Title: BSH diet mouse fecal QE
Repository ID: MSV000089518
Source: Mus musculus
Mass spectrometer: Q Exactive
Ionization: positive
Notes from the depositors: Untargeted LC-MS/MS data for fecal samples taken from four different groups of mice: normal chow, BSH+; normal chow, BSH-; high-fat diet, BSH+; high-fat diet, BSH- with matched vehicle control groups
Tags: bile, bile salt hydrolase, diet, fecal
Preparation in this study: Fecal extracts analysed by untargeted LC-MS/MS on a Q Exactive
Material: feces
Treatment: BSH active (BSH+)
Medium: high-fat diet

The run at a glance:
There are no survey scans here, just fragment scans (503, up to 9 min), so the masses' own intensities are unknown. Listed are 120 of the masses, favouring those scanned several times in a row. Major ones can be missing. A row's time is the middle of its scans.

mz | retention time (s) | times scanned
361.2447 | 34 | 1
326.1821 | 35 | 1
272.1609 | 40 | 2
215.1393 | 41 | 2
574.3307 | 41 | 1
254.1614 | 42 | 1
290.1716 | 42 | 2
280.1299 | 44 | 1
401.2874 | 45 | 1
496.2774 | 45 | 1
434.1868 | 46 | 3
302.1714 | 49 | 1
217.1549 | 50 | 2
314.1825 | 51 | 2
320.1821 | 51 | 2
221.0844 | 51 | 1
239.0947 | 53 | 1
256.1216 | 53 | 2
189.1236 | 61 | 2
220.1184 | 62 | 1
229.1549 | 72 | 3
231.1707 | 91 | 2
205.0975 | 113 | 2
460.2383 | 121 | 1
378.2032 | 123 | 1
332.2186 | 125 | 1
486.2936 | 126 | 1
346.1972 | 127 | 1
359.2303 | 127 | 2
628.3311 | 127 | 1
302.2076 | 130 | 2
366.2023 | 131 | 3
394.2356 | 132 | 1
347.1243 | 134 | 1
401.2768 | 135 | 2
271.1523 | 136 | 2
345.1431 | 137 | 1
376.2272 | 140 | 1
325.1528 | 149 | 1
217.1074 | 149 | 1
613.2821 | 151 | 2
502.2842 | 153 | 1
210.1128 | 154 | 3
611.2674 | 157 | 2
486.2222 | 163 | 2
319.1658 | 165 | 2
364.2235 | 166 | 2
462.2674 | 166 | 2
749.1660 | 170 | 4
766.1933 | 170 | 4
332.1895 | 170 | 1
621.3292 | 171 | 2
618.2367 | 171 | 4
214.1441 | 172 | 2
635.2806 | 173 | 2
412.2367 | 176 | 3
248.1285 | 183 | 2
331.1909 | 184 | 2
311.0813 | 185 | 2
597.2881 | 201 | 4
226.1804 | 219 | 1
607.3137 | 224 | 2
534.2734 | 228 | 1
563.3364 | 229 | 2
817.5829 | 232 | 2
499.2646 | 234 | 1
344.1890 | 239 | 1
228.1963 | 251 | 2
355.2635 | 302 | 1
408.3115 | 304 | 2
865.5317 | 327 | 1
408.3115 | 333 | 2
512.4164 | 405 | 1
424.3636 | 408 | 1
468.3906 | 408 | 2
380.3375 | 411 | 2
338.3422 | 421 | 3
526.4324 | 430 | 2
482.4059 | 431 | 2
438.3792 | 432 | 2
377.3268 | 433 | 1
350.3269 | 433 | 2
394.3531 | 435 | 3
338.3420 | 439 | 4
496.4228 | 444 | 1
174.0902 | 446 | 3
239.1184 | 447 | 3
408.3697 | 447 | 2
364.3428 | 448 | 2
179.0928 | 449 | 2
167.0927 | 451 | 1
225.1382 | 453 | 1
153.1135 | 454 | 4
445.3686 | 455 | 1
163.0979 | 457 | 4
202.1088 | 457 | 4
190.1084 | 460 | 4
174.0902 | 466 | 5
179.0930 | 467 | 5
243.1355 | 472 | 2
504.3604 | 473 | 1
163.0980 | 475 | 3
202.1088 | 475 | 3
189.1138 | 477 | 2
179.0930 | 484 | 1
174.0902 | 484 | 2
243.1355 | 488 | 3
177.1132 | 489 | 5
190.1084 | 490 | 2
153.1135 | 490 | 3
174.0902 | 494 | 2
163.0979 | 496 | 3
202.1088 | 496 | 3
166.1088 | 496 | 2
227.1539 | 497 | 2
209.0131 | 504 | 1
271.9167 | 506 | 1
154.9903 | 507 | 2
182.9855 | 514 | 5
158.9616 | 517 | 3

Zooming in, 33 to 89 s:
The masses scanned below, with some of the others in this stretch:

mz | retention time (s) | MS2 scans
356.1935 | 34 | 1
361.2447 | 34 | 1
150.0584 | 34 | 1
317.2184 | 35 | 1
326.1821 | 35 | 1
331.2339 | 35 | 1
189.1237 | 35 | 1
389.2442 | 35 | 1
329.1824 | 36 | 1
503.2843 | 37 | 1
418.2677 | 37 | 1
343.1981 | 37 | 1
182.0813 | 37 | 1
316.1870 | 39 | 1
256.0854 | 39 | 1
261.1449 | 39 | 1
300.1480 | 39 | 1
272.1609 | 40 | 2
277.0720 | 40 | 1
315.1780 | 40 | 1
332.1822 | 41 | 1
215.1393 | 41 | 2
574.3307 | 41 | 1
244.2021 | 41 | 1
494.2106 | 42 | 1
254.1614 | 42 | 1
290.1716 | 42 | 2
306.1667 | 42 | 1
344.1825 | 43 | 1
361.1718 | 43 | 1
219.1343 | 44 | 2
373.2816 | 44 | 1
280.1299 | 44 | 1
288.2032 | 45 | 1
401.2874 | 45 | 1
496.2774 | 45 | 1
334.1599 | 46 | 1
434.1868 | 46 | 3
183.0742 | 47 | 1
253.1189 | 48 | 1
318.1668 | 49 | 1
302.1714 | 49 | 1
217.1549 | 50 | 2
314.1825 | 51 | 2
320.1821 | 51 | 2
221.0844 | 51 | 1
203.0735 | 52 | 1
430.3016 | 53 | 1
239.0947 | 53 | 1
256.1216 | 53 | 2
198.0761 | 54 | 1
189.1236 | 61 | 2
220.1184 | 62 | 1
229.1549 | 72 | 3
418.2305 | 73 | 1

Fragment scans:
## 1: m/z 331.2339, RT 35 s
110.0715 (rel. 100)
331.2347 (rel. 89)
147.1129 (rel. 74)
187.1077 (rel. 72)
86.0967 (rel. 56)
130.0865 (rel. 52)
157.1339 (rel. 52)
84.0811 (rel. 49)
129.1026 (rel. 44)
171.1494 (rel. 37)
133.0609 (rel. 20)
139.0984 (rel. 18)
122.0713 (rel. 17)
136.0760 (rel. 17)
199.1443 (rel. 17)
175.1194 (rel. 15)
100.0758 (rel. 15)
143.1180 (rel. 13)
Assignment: C15H31N4O4+; most likely C15H30N4O4 as [M+H]+. No structure assigned. Class: Polypeptides.
Peak assignments:
- 331.2347 precursor
- 199.1443 C10H19N2O2+
- 187.1077 C8H15N2O3+
- 175.1194 C6H15N4O2+
- 171.1494 C9H19N2O+
- 157.1339 C8H17N2O+
- 147.1129 C6H15N2O2+
- 143.1180 C7H15N2O+
- 139.0984 C6H11N4+
- 136.0760 C8H10NO+
- 133.0609 C4H9N2O3+
- 130.0865 C6H12NO2+
- 129.1026 C6H13N2O+
- 122.0713 C6H8N3+
- 110.0715 C5H8N3+
- 100.0758 C5H10NO+
- 86.0967 C5H12N+
- 84.0811 C5H10N+

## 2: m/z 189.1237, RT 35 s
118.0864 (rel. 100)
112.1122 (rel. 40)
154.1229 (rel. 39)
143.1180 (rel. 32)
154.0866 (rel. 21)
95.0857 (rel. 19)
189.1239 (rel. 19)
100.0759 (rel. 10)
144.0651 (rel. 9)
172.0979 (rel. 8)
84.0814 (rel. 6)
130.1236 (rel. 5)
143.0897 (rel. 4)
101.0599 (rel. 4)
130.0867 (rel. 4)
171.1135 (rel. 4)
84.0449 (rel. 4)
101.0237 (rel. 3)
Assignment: C8H17N2O3+; most likely C8H16N2O3 as [M+H]+. No structure assigned.
Peak assignments:
- 189.1239 precursor
- 172.0979 C8H14NO3+ loss of NH3
- 154.0866 C8H12NO2+ loss of H2O + NH3
- 144.0651 C6H10NO3+ loss of C2H7N
- 143.1180 C7H15N2O+ loss of CH2O2
- 130.1236 C7H16NO+ loss of CHNO2
- 130.0867 C6H12NO2+ loss of C2H5NO
- 118.0864 C5H12NO2+ loss of C3H5NO
- 112.1122 C7H14N+ loss of CH3NO3
- 101.0599 C5H9O2+ loss of C3H8N2O
- 100.0759 C5H10NO+ loss of C3H7NO2
- 95.0857 C7H11+ loss of CH6N2O3
- 84.0814 C5H10N+

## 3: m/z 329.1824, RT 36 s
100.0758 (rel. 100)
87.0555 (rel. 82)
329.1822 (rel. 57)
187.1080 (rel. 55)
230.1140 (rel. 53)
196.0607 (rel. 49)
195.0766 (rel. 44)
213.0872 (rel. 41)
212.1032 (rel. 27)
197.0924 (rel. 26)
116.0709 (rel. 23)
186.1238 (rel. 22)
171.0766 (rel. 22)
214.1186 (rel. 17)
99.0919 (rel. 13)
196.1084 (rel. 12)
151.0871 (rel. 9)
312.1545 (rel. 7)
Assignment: C14H25N4O5+; most likely C14H24N4O5 as [M+H]+. No structure assigned.
Peak assignments:
- 329.1822 precursor
- 230.1140 C9H16N3O4+ loss of C5H9NO
- 214.1186 C9H16N3O3+
- 213.0872 C9H13N2O4+
- 212.1032 C9H14N3O3+
- 197.0924 C9H13N2O3+
- 196.1084 C9H14N3O2+
- 196.0607 C9H10NO4+
- 195.0766 C9H11N2O3+
- 187.1080 C8H15N2O3+
- 186.1238 C8H16N3O2+
- 171.0766 C7H11N2O3+
- 151.0871 C8H11N2O+
- 116.0709 C5H10NO2+
- 100.0758 C5H10NO+
- 99.0919 C5H11N2+
- 87.0555 C3H7N2O+
Possible structures for C14H24N4O5 [M+H]+ (probability):
- Val-Asn-Pro, CC(C)C(N)C(=O)NC(CC(N)=O)C(=O)N1CCCC1C(=O)O (0.15)
- NCCCCC(=O)NC(CC(N)=O)C(=O)N1CCCC1C(=O)O (in silico) (0.08)
- not listed (0.77)

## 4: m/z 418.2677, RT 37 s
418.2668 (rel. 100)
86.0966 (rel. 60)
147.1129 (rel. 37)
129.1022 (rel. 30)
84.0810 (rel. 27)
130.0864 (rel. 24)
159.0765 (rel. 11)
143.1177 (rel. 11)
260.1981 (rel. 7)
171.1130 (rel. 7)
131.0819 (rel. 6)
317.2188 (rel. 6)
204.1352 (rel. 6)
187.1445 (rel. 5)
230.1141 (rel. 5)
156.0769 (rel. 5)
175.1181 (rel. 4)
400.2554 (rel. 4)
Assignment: C18H36N5O6+; most likely C18H35N5O6 as [M+H]+. No structure assigned. Class: Polypeptides.
Peak assignments:
- 418.2668 precursor
- 400.2554 C18H34N5O5+ loss of H2O
- 317.2188 C14H29N4O4+
- 260.1981 C12H26N3O3+
- 230.1141 C9H16N3O4+
- 204.1352 C8H18N3O3+
- 187.1445 C9H19N2O2+
- 171.1130 C8H15N2O2+
- 159.0765 C6H11N2O3+
- 156.0769 C6H10N3O2+
- 147.1129 C6H15N2O2+
- 143.1177 C7H15N2O+
- 131.0819 C5H11N2O2+
- 130.0864 C6H12NO2+
- 129.1022 C6H13N2O+
- 86.0966 C5H12N+
- 84.0810 C5H10N+

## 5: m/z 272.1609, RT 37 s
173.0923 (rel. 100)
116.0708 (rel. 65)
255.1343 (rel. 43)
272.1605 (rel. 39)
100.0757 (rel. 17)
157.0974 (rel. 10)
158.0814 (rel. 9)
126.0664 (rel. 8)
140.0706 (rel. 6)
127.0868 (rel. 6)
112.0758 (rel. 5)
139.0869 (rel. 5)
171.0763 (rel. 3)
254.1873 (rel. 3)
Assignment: C12H22N3O4+; most likely C12H21N3O4 as [M+H]+. No structure assigned. Class: Carboxylic acids and derivatives.
Peak assignments:
- 272.1605 precursor
- 255.1343 C12H19N2O4+ loss of NH3
- 173.0923 C7H13N2O3+ loss of C5H9NO
- 158.0814 C7H12NO3+
- 157.0974 C7H13N2O2+
- 140.0706 C7H10NO2+
- 139.0869 C7H11N2O+
- 127.0868 C6H11N2O+
- 126.0664 C5H8N3O+
- 116.0708 C5H10NO2+
- 112.0758 C6H10NO+
- 100.0757 C5H10NO+

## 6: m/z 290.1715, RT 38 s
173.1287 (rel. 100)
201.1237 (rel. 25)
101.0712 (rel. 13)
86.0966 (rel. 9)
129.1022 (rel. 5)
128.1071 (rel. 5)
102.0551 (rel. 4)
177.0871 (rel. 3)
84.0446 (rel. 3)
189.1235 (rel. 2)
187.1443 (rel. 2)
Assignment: C12H24N3O5+; most likely C12H23N3O5 as [M+H]+. No structure assigned.
Peak assignments:
- 201.1237 C9H17N2O3+ loss of C3H7NO2
- 173.1287 C8H17N2O2+
- 129.1022 C6H13N2O+
- 128.1071 C7H14NO+
- 101.0712 C4H9N2O+
- 86.0966 C5H12N+

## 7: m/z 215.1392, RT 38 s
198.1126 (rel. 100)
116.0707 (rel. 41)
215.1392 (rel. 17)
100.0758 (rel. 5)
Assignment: C10H19N2O3+; most likely C10H18N2O3 as [M+H]+. No structure assigned. Class: Carboxylic acids and derivatives.
Peak assignments:
- 215.1392 precursor
- 198.1126 C10H16NO3+ loss of NH3
- 116.0707 C5H10NO2+ loss of C5H9NO
- 100.0758 C5H10NO+

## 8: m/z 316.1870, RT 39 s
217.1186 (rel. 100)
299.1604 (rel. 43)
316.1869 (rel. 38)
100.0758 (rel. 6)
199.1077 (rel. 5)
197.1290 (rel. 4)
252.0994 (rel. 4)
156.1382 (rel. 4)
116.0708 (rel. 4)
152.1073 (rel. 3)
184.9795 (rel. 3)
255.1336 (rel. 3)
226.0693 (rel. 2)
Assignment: C14H26N3O5+; most likely C14H25N3O5 as [M+H]+. No structure assigned. Class: Carboxylic acids and derivatives.
Peak assignments:
- 316.1869 precursor
- 299.1604 C14H23N2O5+ loss of NH3
- 217.1186 C9H17N2O4+ loss of C5H9NO
- 199.1077 C9H15N2O3+
- 197.1290 C10H17N2O2+
- 100.0758 C5H10NO+

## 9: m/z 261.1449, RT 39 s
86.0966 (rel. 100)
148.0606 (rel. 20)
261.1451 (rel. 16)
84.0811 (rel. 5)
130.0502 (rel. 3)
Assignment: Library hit: Leu-Glu; C11H20N2O5; [M+H]+; C(=O)(O)C(CCC(=O)O)NC(=O)C(N)CC(C)C. The isomer Isoleucylglutamate (CCC(C)C(N)C(=O)NC(CCC(=O)O)C(=O)O) fits about as well. (Carboxylic acids and derivatives).
Peak assignments:
- 261.1451 precursor
- 148.0606 C5H10NO4+
- 130.0502 C5H8NO3+
- 86.0966 C5H12N+
- 84.0811 C5H10N+

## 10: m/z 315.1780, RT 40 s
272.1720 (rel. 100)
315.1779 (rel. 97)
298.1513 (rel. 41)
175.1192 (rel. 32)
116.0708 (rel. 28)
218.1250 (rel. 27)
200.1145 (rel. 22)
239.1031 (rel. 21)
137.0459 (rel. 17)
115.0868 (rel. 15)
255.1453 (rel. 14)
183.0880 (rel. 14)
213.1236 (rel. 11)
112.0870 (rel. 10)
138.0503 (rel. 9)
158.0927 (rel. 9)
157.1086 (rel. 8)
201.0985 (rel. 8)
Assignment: C12H23N6O4+; most likely C12H22N6O4 as [M+H]+. No structure assigned.
Peak assignments:
- 315.1779 precursor
- 298.1513 C12H20N5O4+ loss of NH3
- 272.1720 C11H22N5O3+ loss of HNCO
- 255.1453 C11H19N4O3+ loss of CH4N2O
- 218.1250 C7H16N5O3+ loss of C5H7NO
- 213.1236 C10H17N2O3+
- 201.0985 C7H13N4O3+
- 200.1145 C7H14N5O2+
- 183.0880 C7H11N4O2+
- 175.1192 C6H15N4O2+
- 158.0927 C6H12N3O2+
- 157.1086 C6H13N4O+
- 137.0459 C5H5N4O+
- 116.0708 C5H10NO2+
- 115.0868 C5H11N2O+
- 112.0870 C5H10N3+

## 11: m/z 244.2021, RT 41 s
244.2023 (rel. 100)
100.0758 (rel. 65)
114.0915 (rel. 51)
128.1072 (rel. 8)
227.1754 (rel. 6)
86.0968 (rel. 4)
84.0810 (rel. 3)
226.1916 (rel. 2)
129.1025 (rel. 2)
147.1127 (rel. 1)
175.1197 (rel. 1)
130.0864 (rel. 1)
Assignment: The ion is C12H26N3O2+. Class: Carboxylic acids and derivatives.
Peak assignments:
- 244.2023 precursor
- 227.1754 C12H23N2O2+ loss of NH3
- 128.1072 C7H14NO+
- 114.0915 C6H12NO+
- 100.0758 C5H10NO+
- 86.0968 C5H12N+
- 84.0810 C5H10N+

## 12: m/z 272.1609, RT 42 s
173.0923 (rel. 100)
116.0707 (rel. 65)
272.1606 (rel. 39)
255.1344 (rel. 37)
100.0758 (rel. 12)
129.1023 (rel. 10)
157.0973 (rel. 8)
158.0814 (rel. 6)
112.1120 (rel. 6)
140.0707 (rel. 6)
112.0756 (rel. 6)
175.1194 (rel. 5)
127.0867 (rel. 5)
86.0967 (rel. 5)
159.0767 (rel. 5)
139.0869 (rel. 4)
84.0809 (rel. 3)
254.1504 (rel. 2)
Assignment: Comes out with scan 6, and the two masses fit one molecule, C12H23N3O5, as [M+H]+ there and [M+H-H2O]+ here. So this ion is probably C12H22N3O4+.
Peak assignments:
- 272.1606 precursor
- 255.1344 C12H19N2O4+ loss of NH3
- 173.0923 C7H13N2O3+ loss of C5H9NO
- 159.0767 C6H11N2O3+
- 158.0814 C7H12NO3+
- 157.0973 C7H13N2O2+
- 140.0707 C7H10NO2+
- 139.0869 C7H11N2O+
- 129.1023 C6H13N2O+
- 127.0867 C6H11N2O+
- 116.0707 C5H10NO2+
- 112.1120 C7H14N+
- 112.0756 C6H10NO+
- 100.0758 C5H10NO+
- 86.0967 C5H12N+

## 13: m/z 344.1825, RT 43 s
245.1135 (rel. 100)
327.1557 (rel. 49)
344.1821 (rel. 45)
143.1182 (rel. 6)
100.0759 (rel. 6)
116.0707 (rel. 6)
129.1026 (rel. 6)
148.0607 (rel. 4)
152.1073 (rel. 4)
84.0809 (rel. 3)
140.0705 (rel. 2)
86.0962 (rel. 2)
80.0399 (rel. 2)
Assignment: C15H26N3O6+; most likely C15H25N3O6 as [M+H]+. No structure assigned. Class: Carboxylic acids and derivatives.
Peak assignments:
- 344.1821 precursor
- 327.1557 C15H23N2O6+ loss of NH3
- 245.1135 C10H17N2O5+ loss of C5H9NO
- 148.0607 C5H10NO4+
- 143.1182 C7H15N2O+
- 129.1026 C6H13N2O+
- 116.0707 C5H10NO2+
- 100.0759 C5H10NO+

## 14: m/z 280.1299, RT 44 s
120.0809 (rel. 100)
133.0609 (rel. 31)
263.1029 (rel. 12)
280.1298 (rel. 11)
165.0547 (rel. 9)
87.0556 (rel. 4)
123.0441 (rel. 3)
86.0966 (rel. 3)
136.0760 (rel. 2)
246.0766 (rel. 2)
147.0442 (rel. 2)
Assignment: The ion is C13H18N3O4+.
Peak assignments:
- 280.1298 precursor
- 263.1029 C13H15N2O4+ loss of NH3
- 165.0547 C9H9O3+
- 133.0609 C4H9N2O3+
- 120.0809 C8H10N+

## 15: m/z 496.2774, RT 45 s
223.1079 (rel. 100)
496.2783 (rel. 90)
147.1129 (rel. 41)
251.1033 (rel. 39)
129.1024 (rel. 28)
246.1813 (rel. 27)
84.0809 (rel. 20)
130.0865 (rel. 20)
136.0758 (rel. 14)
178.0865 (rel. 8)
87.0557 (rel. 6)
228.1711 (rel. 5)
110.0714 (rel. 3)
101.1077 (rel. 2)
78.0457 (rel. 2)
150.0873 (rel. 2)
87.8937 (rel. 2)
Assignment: The ion is C23H38N5O7+. Class: Polypeptides.
Peak assignments:
- 496.2783 precursor
- 251.1033 C12H15N2O4+
- 246.1813 C11H24N3O3+
- 228.1711 C11H22N3O2+
- 223.1079 C11H15N2O3+
- 178.0865 C10H12NO2+
- 147.1129 C6H15N2O2+
- 136.0758 C8H10NO+
- 130.0865 C6H12NO2+
- 129.1024 C6H13N2O+
- 87.0557 C3H7N2O+
- 84.0809 C5H10N+

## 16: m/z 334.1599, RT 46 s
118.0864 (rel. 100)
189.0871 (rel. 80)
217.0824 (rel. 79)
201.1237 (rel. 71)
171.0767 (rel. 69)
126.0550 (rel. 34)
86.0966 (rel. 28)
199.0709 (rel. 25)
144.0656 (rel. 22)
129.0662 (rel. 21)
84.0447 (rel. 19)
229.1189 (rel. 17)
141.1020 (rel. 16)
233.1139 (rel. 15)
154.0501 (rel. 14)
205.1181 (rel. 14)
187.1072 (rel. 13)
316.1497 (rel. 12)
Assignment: C13H24N3O7+; most likely C13H23N3O7 as [M+H]+. No structure assigned.
Peak assignments:
- 316.1497 C13H22N3O6+ loss of H2O
- 233.1139 C9H17N2O5+
- 229.1189 C10H17N2O4+
- 217.0824 C8H13N2O5+
- 205.1181 C8H17N2O4+
- 201.1237 C9H17N2O3+
- 199.0709 C8H11N2O4+
- 189.0871 C7H13N2O4+
- 187.1072 C8H15N2O3+
- 171.0767 C7H11N2O3+
- 154.0501 C7H8NO3+
- 144.0656 C6H10NO3+
- 141.1020 C7H13N2O+
- 129.0662 C5H9N2O2+
- 126.0550 C6H8NO2+
- 118.0864 C5H12NO2+
- 86.0966 C5H12N+
- 84.0447 C4H6NO+
Possible structures for C13H23N3O7 [M+H]+ (probability):
- Thr-Asp-Val, CC(C)C(NC(=O)C(CC(=O)O)NC(=O)C(N)C(C)O)C(=O)O (0.30)
- Asp-Thr-Val, CC(C)C(NC(=O)C(NC(=O)C(N)CC(=O)O)C(C)O)C(=O)O (0.05)
- not listed (0.65)

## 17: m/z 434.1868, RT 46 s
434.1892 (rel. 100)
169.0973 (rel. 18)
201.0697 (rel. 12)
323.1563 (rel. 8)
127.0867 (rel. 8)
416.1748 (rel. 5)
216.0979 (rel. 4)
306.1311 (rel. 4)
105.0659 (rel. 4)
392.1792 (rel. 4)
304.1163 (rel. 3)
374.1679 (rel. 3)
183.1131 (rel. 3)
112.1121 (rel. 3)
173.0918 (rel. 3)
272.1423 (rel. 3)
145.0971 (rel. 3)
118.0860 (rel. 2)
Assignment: By mass alone: 173.0918 C7H13N2O3+, 169.0973 C8H13N2O2+, 145.0971 C6H13N2O2+, 127.0867 C6H11N2O+, 118.0860 C5H12NO2+, 112.1121 C7H14N+, 105.0659 C3H9N2O2+. No formula scored well. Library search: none.

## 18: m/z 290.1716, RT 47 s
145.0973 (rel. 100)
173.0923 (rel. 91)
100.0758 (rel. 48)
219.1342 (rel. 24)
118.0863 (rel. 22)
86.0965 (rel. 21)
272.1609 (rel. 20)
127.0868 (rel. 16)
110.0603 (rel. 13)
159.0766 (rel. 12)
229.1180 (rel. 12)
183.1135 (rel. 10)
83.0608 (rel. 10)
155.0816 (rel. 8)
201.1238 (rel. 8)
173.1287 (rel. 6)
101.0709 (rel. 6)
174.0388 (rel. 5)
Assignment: C12H24N3O5+; most likely C12H23N3O5 as [M+H]+. No structure assigned.
Peak assignments:
- 272.1609 C12H22N3O4+ loss of H2O
- 229.1180 C10H17N2O4+ loss of C2H7NO
- 219.1342 C9H19N2O4+ loss of C3H5NO
- 201.1238 C9H17N2O3+ loss of C3H7NO2
- 183.1135 C9H15N2O2+
- 173.1287 C8H17N2O2+
- 173.0923 C7H13N2O3+
- 159.0766 C6H11N2O3+
- 155.0816 C7H11N2O2+
- 145.0973 C6H13N2O2+
- 127.0868 C6H11N2O+
- 118.0863 C5H12NO2+
- 110.0603 C6H8NO+
- 101.0709 C4H9N2O+
- 100.0758 C5H10NO+
- 86.0965 C5H12N+
- 83.0608 C4H7N2+

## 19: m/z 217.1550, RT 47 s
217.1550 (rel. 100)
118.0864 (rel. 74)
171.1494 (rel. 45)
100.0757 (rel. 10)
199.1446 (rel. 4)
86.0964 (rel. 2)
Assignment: C10H21N2O3+; most likely C10H20N2O3 as [M+H]+. No structure assigned. Class: Carboxylic acids and derivatives.
Peak assignments:
- 217.1550 precursor
- 199.1446 C10H19N2O2+ loss of H2O
- 171.1494 C9H19N2O+ loss of CH2O2
- 118.0864 C5H12NO2+ loss of C5H9NO
- 100.0757 C5H10NO+

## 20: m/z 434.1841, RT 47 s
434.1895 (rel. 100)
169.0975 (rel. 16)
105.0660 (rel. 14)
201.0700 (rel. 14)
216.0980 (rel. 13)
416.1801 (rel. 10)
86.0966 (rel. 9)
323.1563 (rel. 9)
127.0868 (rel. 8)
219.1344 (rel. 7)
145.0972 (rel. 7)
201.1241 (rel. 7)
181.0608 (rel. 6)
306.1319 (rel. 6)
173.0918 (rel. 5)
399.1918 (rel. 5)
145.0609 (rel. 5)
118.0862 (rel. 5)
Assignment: By mass alone: 173.0918 C7H13N2O3+, 169.0975 C8H13N2O2+, 145.0972 C6H13N2O2+, 145.0609 C5H9N2O3+, 127.0868 C6H11N2O+, 118.0862 C5H12NO2+, 105.0660 C3H9N2O2+, 86.0966 C5H12N+. Possible markers: 86.0966 (leucine or isoleucine immonium). No formula scored well. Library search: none.

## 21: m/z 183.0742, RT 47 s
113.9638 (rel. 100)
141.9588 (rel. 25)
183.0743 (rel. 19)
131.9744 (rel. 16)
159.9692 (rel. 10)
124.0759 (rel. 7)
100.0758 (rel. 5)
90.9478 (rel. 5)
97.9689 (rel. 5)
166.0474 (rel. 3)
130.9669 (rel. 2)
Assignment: By mass alone: 100.0758 C5H10NO+. No formula scored well. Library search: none.

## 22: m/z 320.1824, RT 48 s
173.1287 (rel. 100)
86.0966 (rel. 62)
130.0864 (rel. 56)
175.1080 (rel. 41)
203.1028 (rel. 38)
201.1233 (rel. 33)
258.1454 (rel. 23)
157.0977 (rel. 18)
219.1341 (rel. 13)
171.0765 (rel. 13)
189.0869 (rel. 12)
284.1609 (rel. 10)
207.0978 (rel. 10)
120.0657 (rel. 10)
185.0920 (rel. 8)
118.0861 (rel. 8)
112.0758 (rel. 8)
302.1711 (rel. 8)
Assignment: C13H26N3O6+; most likely C13H25N3O6 as [M+H]+. No structure assigned.
Peak assignments:
- 302.1711 C13H24N3O5+ loss of H2O
- 284.1609 C13H22N3O4+ loss of 2 H2O
- 258.1454 C11H20N3O4+ loss of C2H6O2
- 219.1341 C9H19N2O4+
- 207.0978 C7H15N2O5+
- 203.1028 C8H15N2O4+
- 201.1233 C9H17N2O3+
- 189.0869 C7H13N2O4+
- 185.0920 C8H13N2O3+
- 175.1080 C7H15N2O3+
- 173.1287 C8H17N2O2+
- 171.0765 C7H11N2O3+
- 157.0977 C7H13N2O2+
- 130.0864 C6H12NO2+
- 120.0657 C4H10NO3+
- 118.0861 C5H12NO2+
- 112.0758 C6H10NO+
- 86.0966 C5H12N+

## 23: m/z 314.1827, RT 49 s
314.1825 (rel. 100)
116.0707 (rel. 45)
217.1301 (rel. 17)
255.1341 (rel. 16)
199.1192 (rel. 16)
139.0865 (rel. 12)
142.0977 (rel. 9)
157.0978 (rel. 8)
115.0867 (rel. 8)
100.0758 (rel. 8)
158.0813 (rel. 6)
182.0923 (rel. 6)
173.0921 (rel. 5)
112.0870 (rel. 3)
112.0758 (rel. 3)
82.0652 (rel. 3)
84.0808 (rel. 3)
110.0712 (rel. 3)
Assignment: C13H24N5O4+; most likely C13H23N5O4 as [M+H]+. No structure assigned. Class: Carboxylic acids and derivatives.
Peak assignments:
- 314.1825 precursor
- 255.1341 C12H19N2O4+ loss of CH5N3
- 217.1301 C8H17N4O3+ loss of C5H7NO
- 199.1192 C8H15N4O2+
- 182.0923 C8H12N3O2+
- 173.0921 C7H13N2O3+
- 158.0813 C7H12NO3+
- 157.0978 C7H13N2O2+
- 142.0977 C6H12N3O+
- 139.0865 C7H11N2O+
- 116.0707 C5H10NO2+
- 115.0867 C5H11N2O+
- 112.0870 C5H10N3+
- 112.0758 C6H10NO+
- 110.0712 C5H8N3+
- 100.0758 C5H10NO+
- 84.0808 C5H10N+
- 82.0652 C5H8N+
Possible structures for C13H23N5O4 [M+H]+ (probability):
- NC(N)=NCCCCC(=O)NCC(=O)N1CCCC1C(=O)O (in silico) (0.20)
- not listed (0.80)

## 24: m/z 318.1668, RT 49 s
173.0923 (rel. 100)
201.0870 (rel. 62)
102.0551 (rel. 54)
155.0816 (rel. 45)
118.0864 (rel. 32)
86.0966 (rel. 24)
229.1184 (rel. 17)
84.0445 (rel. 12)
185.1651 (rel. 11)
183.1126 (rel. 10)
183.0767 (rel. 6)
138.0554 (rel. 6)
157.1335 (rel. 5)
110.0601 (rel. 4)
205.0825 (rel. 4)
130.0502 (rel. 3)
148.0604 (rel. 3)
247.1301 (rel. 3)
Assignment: C13H24N3O6+; most likely C13H23N3O6 as [M+H]+. No structure assigned.
Peak assignments:
- 229.1184 C10H17N2O4+ loss of C3H7NO2
- 201.0870 C8H13N2O4+
- 185.1651 C10H21N2O+
- 183.1126 C9H15N2O2+
- 183.0767 C8H11N2O3+
- 173.0923 C7H13N2O3+
- 157.1335 C8H17N2O+
- 155.0816 C7H11N2O2+
- 138.0554 C7H8NO2+
- 118.0864 C5H12NO2+
- 110.0601 C6H8NO+
- 102.0551 C4H8NO2+
- 86.0966 C5H12N+
- 84.0445 C4H6NO+
Possible structures for C13H23N3O6 [M+H]+ (probability):
- Ala-Glu-Val, CC(N)C(=O)NC(CCC(=O)O)C(=O)NC(C(=O)O)C(C)C (0.32)
- not listed (0.68)

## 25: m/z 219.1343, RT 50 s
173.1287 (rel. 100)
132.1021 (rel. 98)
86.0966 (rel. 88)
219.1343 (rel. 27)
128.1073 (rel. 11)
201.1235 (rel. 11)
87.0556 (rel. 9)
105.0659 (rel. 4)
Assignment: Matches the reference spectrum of Serylleucine. Formula C9H18N2O4, ion [M+H]+, structure OC(=O)C(CC(C)C)NC(=O)C(N)CO. A positional isomer or stereoisomer could give the same spectrum. Compound class: Organic acids and derivatives / Carboxylic acids and derivatives.
Peak assignments:
- 219.1343 precursor
- 201.1235 C9H17N2O3+ loss of H2O
- 173.1287 C8H17N2O2+ loss of CH2O2
- 132.1021 C6H14NO2+ loss of C3H5NO2
- 87.0556 C3H7N2O+
- 86.0966 C5H12N+

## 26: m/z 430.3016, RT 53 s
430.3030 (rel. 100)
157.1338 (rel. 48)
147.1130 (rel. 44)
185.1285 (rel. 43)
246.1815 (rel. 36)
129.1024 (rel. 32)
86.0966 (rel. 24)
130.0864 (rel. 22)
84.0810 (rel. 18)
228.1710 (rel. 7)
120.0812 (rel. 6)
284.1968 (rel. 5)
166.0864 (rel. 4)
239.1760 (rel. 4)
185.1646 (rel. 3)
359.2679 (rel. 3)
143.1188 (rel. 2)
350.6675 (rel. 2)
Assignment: C20H40N5O5+; most likely C20H39N5O5 as [M+H]+. No structure assigned. Class: Polypeptides.
Peak assignments:
- 430.3030 precursor
- 284.1968 C14H26N3O3+
- 246.1815 C11H24N3O3+
- 239.1760 C13H23N2O2+
- 228.1710 C11H22N3O2+
- 185.1646 C10H21N2O+
- 185.1285 C9H17N2O2+
- 166.0864 C9H12NO2+
- 157.1338 C8H17N2O+
- 147.1130 C6H15N2O2+
- 143.1188 C7H15N2O+
- 130.0864 C6H12NO2+
- 129.1024 C6H13N2O+
- 120.0812 C8H10N+
- 86.0966 C5H12N+
- 84.0810 C5H10N+
Possible structures for C20H39N5O5 [M+H]+ (probability):
- CC(C)CC(NC(=O)C(C)N)C(=O)NC(C(=O)NC(CCCCN)C(=O)O)C(C)C (in silico) (0.08)
- CCC(C)C(NC(=O)C(C)N)C(=O)NC(C(=O)NC(CCCCN)C(=O)O)C(C)C (in silico) (0.05)
- not listed (0.87)

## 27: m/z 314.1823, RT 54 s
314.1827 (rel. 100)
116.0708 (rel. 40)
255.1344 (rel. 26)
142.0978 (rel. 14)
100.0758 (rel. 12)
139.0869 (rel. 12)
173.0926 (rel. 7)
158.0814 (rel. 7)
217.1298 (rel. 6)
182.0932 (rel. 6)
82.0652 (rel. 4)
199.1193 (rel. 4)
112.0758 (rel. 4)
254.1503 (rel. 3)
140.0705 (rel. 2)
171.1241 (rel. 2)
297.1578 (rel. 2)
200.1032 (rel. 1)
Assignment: C13H24N5O4+; most likely C13H23N5O4 as [M+H]+. No structure assigned. Class: Carboxylic acids and derivatives.
Peak assignments:
- 314.1827 precursor
- 255.1344 C12H19N2O4+ loss of CH5N3
- 254.1503 C12H20N3O3+ loss of CH4N2O
- 217.1298 C8H17N4O3+ loss of C5H7NO
- 199.1193 C8H15N4O2+
- 182.0932 C8H12N3O2+
- 173.0926 C7H13N2O3+
- 171.1241 C7H15N4O+
- 158.0814 C7H12NO3+
- 142.0978 C6H12N3O+
- 140.0705 C7H10NO2+
- 139.0869 C7H11N2O+
- 116.0708 C5H10NO2+
- 112.0758 C6H10NO+
- 100.0758 C5H10NO+
- 82.0652 C5H8N+
Possible structures for C13H23N5O4 [M+H]+ (probability):
- NC(N)=NCCCCC(=O)NCC(=O)N1CCCC1C(=O)O (in silico) (0.20)
- not listed (0.80)

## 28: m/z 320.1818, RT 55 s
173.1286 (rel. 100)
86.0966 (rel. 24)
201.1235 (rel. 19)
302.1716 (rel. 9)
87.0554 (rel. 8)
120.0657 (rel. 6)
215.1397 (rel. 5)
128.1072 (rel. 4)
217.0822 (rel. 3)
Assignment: C13H26N3O6+; most likely C13H25N3O6 as [M+H]+. No structure assigned. Class: Polypeptides.
Peak assignments:
- 302.1716 C13H24N3O5+ loss of H2O
- 215.1397 C10H19N2O3+
- 201.1235 C9H17N2O3+
- 173.1286 C8H17N2O2+
- 120.0657 C4H10NO3+
- 87.0554 C3H7N2O+
- 86.0966 C5H12N+

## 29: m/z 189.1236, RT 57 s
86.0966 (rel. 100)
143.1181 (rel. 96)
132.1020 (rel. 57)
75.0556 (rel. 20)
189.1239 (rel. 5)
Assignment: C8H17N2O3+; most likely C8H16N2O3 as [M+H]+. No structure assigned. Class: Carboxylic acids and derivatives.
Peak assignments:
- 189.1239 precursor
- 143.1181 C7H15N2O+ loss of CH2O2
- 132.1020 C6H14NO2+ loss of C2H3NO
- 86.0966 C5H12N+
- 75.0556 C2H7N2O+
Possible structures for C8H16N2O3 [M+H]+ (probability):
- Gly-Ile, CCC(C)C(NC(=O)CN)C(=O)O (0.16)
- Gly-Leu, CC(C)CC(NC(=O)CN)C(=O)O (0.12)
- not listed (0.72)

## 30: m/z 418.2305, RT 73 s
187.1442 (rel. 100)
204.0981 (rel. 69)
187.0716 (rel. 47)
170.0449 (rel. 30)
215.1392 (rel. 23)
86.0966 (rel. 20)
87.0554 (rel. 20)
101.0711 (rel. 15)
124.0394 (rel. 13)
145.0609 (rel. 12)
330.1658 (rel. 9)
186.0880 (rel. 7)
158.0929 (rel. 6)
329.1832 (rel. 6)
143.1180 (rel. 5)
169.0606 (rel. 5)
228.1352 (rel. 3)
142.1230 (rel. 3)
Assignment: C17H32N5O7+; most likely C17H31N5O7 as [M+H]+. No structure assigned. Class: Polypeptides.
Peak assignments:
- 330.1658 C14H24N3O6+ loss of C3H8N2O
- 329.1832 C14H25N4O5+ loss of C3H7NO2
- 215.1392 C10H19N2O3+
- 204.0981 C7H14N3O4+
- 187.1442 C9H19N2O2+
- 187.0716 C7H11N2O4+
- 186.0880 C7H12N3O3+
- 170.0449 C7H8NO4+
- 169.0606 C7H9N2O3+
- 158.0929 C6H12N3O2+
- 145.0609 C5H9N2O3+
- 143.1180 C7H15N2O+
- 124.0394 C6H6NO2+
- 101.0711 C4H9N2O+
- 87.0554 C3H7N2O+
- 86.0966 C5H12N+
Possible structures for C17H31N5O7 [M+H]+ (probability):
- CC(C)CC(NC(=O)C(N)C(C)O)C(=O)NC(CC(N)=O)C(=O)NC(C)C(=O)O (in silico) (0.10)
- CCC(C)C(NC(=O)C(N)C(C)O)C(=O)NC(CC(N)=O)C(=O)NC(C)C(=O)O (in silico) (0.04)
- not listed (0.86)

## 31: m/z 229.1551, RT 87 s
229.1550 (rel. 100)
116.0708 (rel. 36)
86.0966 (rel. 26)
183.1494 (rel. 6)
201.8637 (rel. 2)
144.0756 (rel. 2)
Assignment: C11H21N2O3+; most likely C11H20N2O3 as [M+H]+. No structure assigned. Class: Carboxylic acids and derivatives.
Peak assignments:
- 229.1550 precursor
- 183.1494 C10H19N2O+ loss of CH2O2
- 116.0708 C5H10NO2+
- 86.0966 C5H12N+
Possible structures for C11H20N2O3 [M+H]+ (probability):
- H-Ile-Pro-OH, CCC(C)C(N)C(=O)N1CCCC1C(=O)O (0.18)
- Leucylproline, CC(C)CC(N)C(=O)N1CCCC1C(=O)O (0.14)
- not listed (0.68)

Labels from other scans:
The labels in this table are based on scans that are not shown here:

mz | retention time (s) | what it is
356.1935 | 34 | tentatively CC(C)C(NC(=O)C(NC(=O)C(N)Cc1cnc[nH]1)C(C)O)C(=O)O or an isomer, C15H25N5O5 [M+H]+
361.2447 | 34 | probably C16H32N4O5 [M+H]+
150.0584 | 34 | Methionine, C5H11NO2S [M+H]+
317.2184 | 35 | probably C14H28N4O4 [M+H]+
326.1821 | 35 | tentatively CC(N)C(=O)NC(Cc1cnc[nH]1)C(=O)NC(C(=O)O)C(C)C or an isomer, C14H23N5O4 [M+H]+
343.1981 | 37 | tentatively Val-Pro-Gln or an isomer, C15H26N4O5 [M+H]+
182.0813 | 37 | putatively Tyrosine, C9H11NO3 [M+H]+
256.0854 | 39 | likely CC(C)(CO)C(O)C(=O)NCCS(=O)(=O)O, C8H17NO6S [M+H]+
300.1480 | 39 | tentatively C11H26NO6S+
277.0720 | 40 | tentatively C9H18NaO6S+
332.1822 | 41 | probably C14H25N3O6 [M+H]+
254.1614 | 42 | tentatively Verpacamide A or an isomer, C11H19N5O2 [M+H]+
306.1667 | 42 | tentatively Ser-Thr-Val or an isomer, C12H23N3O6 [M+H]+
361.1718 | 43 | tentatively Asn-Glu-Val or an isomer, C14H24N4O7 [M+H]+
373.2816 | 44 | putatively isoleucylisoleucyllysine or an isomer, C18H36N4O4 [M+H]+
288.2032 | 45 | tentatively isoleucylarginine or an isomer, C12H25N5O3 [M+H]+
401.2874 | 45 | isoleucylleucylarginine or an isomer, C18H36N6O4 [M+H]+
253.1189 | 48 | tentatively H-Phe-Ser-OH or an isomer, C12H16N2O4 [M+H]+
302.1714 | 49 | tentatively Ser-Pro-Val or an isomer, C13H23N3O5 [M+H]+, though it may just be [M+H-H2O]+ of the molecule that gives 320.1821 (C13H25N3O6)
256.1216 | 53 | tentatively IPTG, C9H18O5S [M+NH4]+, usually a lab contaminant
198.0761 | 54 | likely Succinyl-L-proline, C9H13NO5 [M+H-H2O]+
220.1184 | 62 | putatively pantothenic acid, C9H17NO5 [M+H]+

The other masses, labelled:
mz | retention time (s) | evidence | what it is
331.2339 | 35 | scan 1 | probably C15H30N4O4 [M+H]+
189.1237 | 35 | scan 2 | probably C8H16N2O3 [M+H]+
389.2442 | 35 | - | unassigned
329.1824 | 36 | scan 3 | probably C14H24N4O5 [M+H]+
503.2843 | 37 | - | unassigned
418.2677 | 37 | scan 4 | probably C18H35N5O6 [M+H]+
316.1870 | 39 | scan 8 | probably C14H25N3O5 [M+H]+
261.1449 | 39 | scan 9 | putatively Leu-Glu or an isomer, C11H20N2O5 [M+H]+
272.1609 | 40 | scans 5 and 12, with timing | probably [M+H-H2O]+ of the molecule that gives 290.1716 (C12H23N3O5)
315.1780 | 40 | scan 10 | probably C12H22N6O4 [M+H]+
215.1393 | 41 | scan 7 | probably C10H18N2O3 [M+H]+
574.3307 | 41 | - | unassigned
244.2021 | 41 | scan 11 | C12H26N3O2+
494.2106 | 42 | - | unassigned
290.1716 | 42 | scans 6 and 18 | probably C12H23N3O5 [M+H]+
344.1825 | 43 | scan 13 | probably C15H25N3O6 [M+H]+
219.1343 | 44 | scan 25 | putatively Serylleucine or an isomer, C9H18N2O4 [M+H]+
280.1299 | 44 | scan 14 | C13H18N3O4+
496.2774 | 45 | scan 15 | C23H38N5O7+
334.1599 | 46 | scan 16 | probably C13H23N3O7 [M+H]+
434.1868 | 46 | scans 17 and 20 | unassigned
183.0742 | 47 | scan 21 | unassigned
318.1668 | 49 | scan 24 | probably C13H23N3O6 [M+H]+
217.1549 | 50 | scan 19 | probably C10H20N2O3 [M+H]+
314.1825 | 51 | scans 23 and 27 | probably C13H23N5O4 [M+H]+
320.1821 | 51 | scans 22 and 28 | probably C13H25N3O6 [M+H]+
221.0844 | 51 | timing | probably [M+H-H2O]+ of the molecule that gives 256.1216 (tentatively IPTG), usually a lab contaminant
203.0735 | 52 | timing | probably [M+H-2H2O]+ of the molecule that gives 256.1216 (tentatively IPTG), usually a lab contaminant
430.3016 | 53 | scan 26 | probably C20H39N5O5 [M+H]+
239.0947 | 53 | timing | probably [M+H]+ of the molecule that gives 256.1216 (tentatively IPTG), usually a lab contaminant
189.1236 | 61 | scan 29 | probably C8H16N2O3 [M+H]+
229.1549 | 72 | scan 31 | probably C11H20N2O3 [M+H]+
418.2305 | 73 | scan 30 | probably C17H31N5O7 [M+H]+

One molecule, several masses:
- At 42 s, 2 masses probably come from one molecule, C12H23N3O5: 290.1716 [M+H]+ and 272.1609 [M+H-H2O]+.
- At 53 s, 4 masses probably come from one molecule, tentatively IPTG (C9H18O5S), usually a lab contaminant: 256.1216 [M+NH4]+, 239.0947 [M+H]+, 221.0844 [M+H-H2O]+ and 203.0735 [M+H-2H2O]+.